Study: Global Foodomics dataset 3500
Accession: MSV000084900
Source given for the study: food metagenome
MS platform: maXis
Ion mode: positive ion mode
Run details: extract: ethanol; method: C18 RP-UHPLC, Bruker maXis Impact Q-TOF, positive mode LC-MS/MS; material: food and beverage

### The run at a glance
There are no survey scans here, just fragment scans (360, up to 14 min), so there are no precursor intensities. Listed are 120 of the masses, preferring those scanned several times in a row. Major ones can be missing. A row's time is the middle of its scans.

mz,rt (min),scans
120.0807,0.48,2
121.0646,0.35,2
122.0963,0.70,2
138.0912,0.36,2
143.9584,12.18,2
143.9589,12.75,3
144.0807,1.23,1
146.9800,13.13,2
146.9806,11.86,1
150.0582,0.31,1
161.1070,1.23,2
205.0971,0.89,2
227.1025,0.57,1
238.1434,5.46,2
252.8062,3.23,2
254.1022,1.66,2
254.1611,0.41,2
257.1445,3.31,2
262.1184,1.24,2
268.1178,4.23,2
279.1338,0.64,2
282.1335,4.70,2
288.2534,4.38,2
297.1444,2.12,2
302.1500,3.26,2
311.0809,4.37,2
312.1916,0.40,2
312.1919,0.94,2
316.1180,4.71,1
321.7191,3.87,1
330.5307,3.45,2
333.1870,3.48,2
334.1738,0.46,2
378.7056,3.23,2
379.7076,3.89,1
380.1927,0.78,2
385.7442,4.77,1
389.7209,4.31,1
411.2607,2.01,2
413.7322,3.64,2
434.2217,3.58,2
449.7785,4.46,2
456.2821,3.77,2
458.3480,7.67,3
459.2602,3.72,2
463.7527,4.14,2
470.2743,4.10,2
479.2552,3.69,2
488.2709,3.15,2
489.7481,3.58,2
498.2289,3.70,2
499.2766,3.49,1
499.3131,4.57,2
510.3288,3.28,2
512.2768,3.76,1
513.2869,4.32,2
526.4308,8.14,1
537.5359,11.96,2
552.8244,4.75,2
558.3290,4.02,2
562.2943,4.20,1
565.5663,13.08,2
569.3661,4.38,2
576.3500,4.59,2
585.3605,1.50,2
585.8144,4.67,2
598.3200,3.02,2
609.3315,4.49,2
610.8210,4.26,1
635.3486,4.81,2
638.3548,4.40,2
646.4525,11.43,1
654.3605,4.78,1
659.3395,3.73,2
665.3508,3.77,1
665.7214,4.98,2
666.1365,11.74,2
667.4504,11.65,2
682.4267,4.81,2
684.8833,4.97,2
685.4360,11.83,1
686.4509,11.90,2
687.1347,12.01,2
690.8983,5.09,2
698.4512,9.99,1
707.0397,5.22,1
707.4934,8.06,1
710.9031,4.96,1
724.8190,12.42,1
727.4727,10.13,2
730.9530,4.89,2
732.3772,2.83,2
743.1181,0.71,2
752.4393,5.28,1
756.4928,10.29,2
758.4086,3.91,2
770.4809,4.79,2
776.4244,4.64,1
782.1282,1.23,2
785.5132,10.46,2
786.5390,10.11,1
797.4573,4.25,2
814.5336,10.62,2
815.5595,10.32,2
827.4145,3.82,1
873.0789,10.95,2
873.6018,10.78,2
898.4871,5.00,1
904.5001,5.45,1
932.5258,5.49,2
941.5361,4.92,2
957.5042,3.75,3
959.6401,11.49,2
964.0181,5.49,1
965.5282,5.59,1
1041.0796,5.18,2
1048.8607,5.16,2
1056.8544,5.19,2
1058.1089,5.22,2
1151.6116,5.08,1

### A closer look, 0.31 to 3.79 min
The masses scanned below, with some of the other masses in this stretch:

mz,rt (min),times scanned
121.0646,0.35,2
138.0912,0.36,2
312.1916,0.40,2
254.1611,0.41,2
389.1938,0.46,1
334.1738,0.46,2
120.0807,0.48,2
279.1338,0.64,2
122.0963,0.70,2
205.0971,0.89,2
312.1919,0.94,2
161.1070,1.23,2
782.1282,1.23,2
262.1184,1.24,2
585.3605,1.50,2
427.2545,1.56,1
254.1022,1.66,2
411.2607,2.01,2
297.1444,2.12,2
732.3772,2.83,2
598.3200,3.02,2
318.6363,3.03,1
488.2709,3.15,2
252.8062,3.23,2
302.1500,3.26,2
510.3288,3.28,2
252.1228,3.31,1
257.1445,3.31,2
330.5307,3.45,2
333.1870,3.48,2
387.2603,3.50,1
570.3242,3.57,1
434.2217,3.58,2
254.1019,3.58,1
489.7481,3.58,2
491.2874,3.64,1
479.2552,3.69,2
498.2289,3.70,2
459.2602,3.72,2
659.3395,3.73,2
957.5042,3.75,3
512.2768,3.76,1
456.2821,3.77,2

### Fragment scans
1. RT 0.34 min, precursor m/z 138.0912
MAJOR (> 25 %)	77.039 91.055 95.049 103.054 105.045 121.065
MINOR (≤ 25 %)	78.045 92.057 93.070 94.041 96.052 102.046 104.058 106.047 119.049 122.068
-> Fragments: 121.065 C8H9O+, 103.054 C8H7+. Ion formula C8H12NO+; adduct and structure open. Likely class: Benzene and substituted derivatives.

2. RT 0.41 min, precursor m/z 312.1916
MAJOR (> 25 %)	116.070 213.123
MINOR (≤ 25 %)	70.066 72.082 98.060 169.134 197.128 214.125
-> Marker ions: 72.082 valine immonium, 70.066 pyrrolinium (proline/pyrrolidine immonium). Putatively Val-pro-pro (C15H25N3O4, [M+H]+): CC(C)C(N)C(=O)N1CCCC1C(=O)N1CCCC1C(=O)O A positional isomer or stereoisomer could give the same spectrum. Class: Organic Polymers > Polypeptides.

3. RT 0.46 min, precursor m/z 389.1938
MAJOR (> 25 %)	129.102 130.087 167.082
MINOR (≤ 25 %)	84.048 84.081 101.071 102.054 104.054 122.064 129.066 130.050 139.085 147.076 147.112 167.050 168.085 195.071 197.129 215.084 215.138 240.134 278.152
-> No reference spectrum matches. No formula scored well. Small ions: 167.082 C8H11N2O2+, 130.050 C5H8NO3+, 101.071 C4H9N2O+, 84.081 C5H10N+.

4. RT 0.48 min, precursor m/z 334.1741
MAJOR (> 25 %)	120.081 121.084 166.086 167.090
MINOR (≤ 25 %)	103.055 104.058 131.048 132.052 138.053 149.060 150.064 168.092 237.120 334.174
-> Appears at about the same time as scan 2, and the two masses fit one molecule, C15H25N3O4, as [M+H]+ there and [M+Na]+ here. Likely Val-pro-pro, CC(C)C(N)C(=O)N1CCCC1C(=O)N1CCCC1C(=O)O or a close isomer (C15H25N3O4, [M+Na]+). This scan alone may not settle the call.

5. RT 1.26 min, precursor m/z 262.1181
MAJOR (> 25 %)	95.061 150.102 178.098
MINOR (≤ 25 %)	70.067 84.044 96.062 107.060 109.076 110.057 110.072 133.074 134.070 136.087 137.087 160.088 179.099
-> Fragment formulas: 178.098 C9H12N3O+, 95.061 C5H7N2+. Ion formula C13H16N3O3+; adduct and structure open.

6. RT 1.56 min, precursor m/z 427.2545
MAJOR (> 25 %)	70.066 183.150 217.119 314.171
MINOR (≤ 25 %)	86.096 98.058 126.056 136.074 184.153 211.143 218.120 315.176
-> Assigned product ions: 314.171 C14H24N3O5+, 217.119 C9H17N2O4+, 183.150 C10H19N2O+, 126.056 C6H8NO2+, 86.096 C5H12N+, 70.066 C4H8N+. Ion C20H35N4O6+, likely [M+H]+ of C20H34N4O6; structure open. Likely class: Polypeptides.
Candidates for C20H34N4O6 [M+H]+, with the chance of each: CC(C)CC(N)C(=O)N1CCCC1C(=O)N1CCCC1C(=O)NC(C(=O)O)C(C)O (in silico) (0.12); CCC(C)C(N)C(=O)N1CCCC1C(=O)N1CCCC1C(=O)NC(C(=O)O)C(C)O (in silico) (0.08); other (0.80)

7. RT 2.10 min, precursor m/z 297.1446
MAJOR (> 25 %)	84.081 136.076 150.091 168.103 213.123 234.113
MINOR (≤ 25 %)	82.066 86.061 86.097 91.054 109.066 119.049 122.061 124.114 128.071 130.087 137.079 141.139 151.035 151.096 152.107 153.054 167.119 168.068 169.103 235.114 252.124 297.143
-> Fragment formulas: 234.113 C13H16NO3+, 213.123 C10H17N2O3+, 168.103 C9H14NO2+, 150.091 C9H12NO+, 136.076 C8H10NO+, 84.081 C5H10N+. Ion formula probably C14H21N2O5+.

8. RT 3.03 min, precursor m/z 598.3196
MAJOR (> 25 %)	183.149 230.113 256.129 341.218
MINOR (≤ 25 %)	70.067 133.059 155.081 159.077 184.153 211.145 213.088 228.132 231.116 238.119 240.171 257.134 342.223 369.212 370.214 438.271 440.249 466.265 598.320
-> Fragments: 230.113 C9H16N3O4+, 183.149 C10H19N2O+. Ion C26H44N7O9+, likely [M+H]+ of C26H43N7O9; structure open. Likely class: Polypeptides.
Candidates for C26H43N7O9 [M+H]+, with the chance of each: CCC(C)C(NC(=O)C1CCCN1C(=O)CNC(=O)C(N)C(C)O)C(=O)N1CCCC1C(=O)NC(CC(N)=O)C(=O)O (in silico) (0.15); other (0.85)

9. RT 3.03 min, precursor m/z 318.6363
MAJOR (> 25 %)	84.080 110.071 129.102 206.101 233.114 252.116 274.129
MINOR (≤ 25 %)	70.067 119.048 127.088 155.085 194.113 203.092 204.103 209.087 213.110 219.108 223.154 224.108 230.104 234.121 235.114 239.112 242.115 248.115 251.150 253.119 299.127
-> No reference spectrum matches. No formula scored well. Small ions: 110.071 C5H8N3+, 84.080 C5H10N+.

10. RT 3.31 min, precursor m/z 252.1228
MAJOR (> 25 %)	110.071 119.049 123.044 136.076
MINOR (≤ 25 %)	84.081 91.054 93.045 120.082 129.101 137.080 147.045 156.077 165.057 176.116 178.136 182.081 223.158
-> Assigned ions: 182.081 C9H12NO3+, 147.045 C9H7O2+, 136.076 C8H10NO+, 123.044 C7H7O2+, 119.049 C8H7O+, 91.054 C7H7+. Level 3: C13H17NO4 | [M+H]+ | Tyr-C4:0 or isomer | CCCC(=O)NC(Cc1ccc(O)cc1)C(=O)O

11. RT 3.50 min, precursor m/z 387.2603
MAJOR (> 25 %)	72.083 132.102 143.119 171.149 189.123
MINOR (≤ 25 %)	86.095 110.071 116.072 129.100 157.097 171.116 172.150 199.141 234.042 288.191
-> Assigned product ions: 288.191 C13H26N3O4+, 189.123 C8H17N2O3+, 171.149 C9H19N2O+, 157.097 C7H13N2O2+, 143.119 C7H15N2O+, 132.102 C6H14NO2+. Ion C18H35N4O5+, likely [M+H]+ of C18H34N4O5; structure open. Likely class: Polypeptides.

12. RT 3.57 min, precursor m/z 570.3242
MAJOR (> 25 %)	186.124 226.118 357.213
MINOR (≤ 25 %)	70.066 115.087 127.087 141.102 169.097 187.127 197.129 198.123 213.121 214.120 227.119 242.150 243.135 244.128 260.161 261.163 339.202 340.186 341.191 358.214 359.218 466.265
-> Peaks explained: 357.213 C16H29N4O5+, 340.186 C16H26N3O5+, 226.118 C10H16N3O3+, 186.124 C8H16N3O2+. Ion C25H44N7O8+, likely [M+H]+ of C25H43N7O8; structure open.
Candidates for C25H43N7O8 [M+H]+, with the chance of each: CC(C)CC(NC(=O)C(CCC(N)=O)NC(=O)C1CCCN1C(=O)C(NC(=O)C(N)CC(N)=O)C(C)C)C(=O)O (in silico) (0.11); CCC(C)C(NC(=O)C(CCC(N)=O)NC(=O)C1CCCN1C(=O)C(NC(=O)C(N)CC(N)=O)C(C)C)C(=O)O (in silico) (0.08); other (0.81)

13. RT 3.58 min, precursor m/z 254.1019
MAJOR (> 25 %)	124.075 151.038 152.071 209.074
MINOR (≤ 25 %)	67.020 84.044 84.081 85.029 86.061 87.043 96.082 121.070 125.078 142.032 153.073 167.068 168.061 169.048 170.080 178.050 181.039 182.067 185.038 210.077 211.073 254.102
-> Ion formula C12H16NO5+; adduct and structure open. This scan alone may not settle the call.

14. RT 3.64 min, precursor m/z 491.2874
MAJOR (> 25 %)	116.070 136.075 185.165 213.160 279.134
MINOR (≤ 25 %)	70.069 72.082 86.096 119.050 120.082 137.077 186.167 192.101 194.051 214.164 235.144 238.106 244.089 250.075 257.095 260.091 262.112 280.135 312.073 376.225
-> Assigned ions: 279.134 C14H19N2O4+, 185.165 C10H21N2O+, 136.075 C8H10NO+, 116.070 C5H10NO2+. Ion C25H39N4O6+, likely [M+H]+ of C25H38N4O6; structure open. Likely class: Polypeptides.
Candidates for C25H38N4O6 [M+H]+, with the chance of each: CC(C)CC(N)C(=O)NC(C(=O)NC(Cc1ccc(O)cc1)C(=O)N1CCCC1C(=O)O)C(C)C (in silico) (0.08); CCC(C)C(N)C(=O)NC(C(=O)NC(Cc1ccc(O)cc1)C(=O)N1CCCC1C(=O)O)C(C)C (in silico) (0.03); other (0.89)

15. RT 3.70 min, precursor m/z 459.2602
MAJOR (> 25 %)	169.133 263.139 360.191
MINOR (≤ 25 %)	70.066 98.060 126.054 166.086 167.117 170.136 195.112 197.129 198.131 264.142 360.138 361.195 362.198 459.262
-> Fragments: 360.191 C19H26N3O4+, 263.139 C14H19N2O3+, 169.133 C9H17N2O+. Ion C24H35N4O5+, likely [M+H]+ of C24H34N4O5; structure open. Likely class: Polypeptides.
Candidates for C24H34N4O5 [M+H]+, with the chance of each: CC(C)C(N)C(=O)N1CCCC1C(=O)N1CCCC1C(=O)NC(Cc1ccccc1)C(=O)O (in silico) (0.22); other (0.78)

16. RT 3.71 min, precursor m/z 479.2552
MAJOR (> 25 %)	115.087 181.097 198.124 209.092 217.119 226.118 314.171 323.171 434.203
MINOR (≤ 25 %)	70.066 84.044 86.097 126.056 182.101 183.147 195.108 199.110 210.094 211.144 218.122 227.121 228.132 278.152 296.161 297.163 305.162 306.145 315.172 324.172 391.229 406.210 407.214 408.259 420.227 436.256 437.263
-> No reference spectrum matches. No formula scored well. Small ions: 115.087 C5H11N2O+, 84.044 C4H6NO+.

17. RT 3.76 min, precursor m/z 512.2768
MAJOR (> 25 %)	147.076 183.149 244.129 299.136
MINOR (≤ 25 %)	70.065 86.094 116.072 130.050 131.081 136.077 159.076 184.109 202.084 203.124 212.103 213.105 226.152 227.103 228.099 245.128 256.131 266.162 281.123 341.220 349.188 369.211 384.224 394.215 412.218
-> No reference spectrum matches. No formula scored well. Small ions: 147.076 C5H11N2O3+, 130.050 C5H8NO3+, 70.065 C4H8N+.

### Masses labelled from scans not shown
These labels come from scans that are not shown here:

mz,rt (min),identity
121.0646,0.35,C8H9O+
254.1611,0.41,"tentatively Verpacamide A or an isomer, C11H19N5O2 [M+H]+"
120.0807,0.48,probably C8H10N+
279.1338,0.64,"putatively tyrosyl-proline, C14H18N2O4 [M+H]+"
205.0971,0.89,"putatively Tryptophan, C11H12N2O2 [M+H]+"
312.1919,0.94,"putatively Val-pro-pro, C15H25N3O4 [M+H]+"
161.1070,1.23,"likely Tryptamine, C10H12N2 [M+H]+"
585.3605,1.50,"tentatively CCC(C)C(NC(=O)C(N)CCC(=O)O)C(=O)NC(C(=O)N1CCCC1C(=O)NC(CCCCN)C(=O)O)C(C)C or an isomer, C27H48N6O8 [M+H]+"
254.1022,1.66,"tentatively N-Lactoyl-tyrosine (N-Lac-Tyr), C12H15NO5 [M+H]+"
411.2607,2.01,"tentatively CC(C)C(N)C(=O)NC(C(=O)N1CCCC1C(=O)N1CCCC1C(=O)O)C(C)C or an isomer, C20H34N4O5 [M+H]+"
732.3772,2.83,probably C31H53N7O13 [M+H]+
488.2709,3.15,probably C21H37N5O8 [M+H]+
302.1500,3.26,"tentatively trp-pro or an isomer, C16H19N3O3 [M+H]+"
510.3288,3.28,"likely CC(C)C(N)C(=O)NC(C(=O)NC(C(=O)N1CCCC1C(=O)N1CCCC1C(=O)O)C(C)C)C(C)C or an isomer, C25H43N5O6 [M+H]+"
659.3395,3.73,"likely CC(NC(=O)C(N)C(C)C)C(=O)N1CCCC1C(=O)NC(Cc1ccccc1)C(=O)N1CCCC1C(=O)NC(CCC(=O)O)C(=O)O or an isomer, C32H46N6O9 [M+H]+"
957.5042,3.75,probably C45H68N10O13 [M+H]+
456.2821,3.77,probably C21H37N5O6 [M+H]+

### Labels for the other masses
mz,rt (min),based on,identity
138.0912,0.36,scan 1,C8H12NO+
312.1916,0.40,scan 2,"putatively Val-pro-pro, C15H25N3O4 [M+H]+"
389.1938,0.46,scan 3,not assigned
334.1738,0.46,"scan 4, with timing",probably [M+Na]+ of the molecule that gives 312.1916 (putatively Val-pro-pro)
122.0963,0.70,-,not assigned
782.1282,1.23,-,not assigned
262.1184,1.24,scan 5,C13H16N3O3+
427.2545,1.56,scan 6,probably C20H34N4O6 [M+H]+
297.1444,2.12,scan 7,tentatively C14H21N2O5+
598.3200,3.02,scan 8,probably C26H43N7O9 [M+H]+
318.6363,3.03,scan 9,not assigned
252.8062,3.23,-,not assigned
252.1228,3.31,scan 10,"tentatively Tyr-C4:0 or an isomer, C13H17NO4 [M+H]+"
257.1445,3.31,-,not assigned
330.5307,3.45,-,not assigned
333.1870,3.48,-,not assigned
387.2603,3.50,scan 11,probably C18H34N4O5 [M+H]+
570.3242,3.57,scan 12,probably C25H43N7O8 [M+H]+
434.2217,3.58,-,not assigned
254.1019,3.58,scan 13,probably C12H16NO5+
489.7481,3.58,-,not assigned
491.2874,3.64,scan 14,probably C25H38N4O6 [M+H]+
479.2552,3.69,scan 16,not assigned
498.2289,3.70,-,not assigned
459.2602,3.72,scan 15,probably C24H34N4O5 [M+H]+
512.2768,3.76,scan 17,not assigned

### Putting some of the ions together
- At 0.40 min, 2 masses probably come from one molecule, putatively Val-pro-pro (C15H25N3O4): 312.1916 [M+H]+ and 334.1738 [M+Na]+.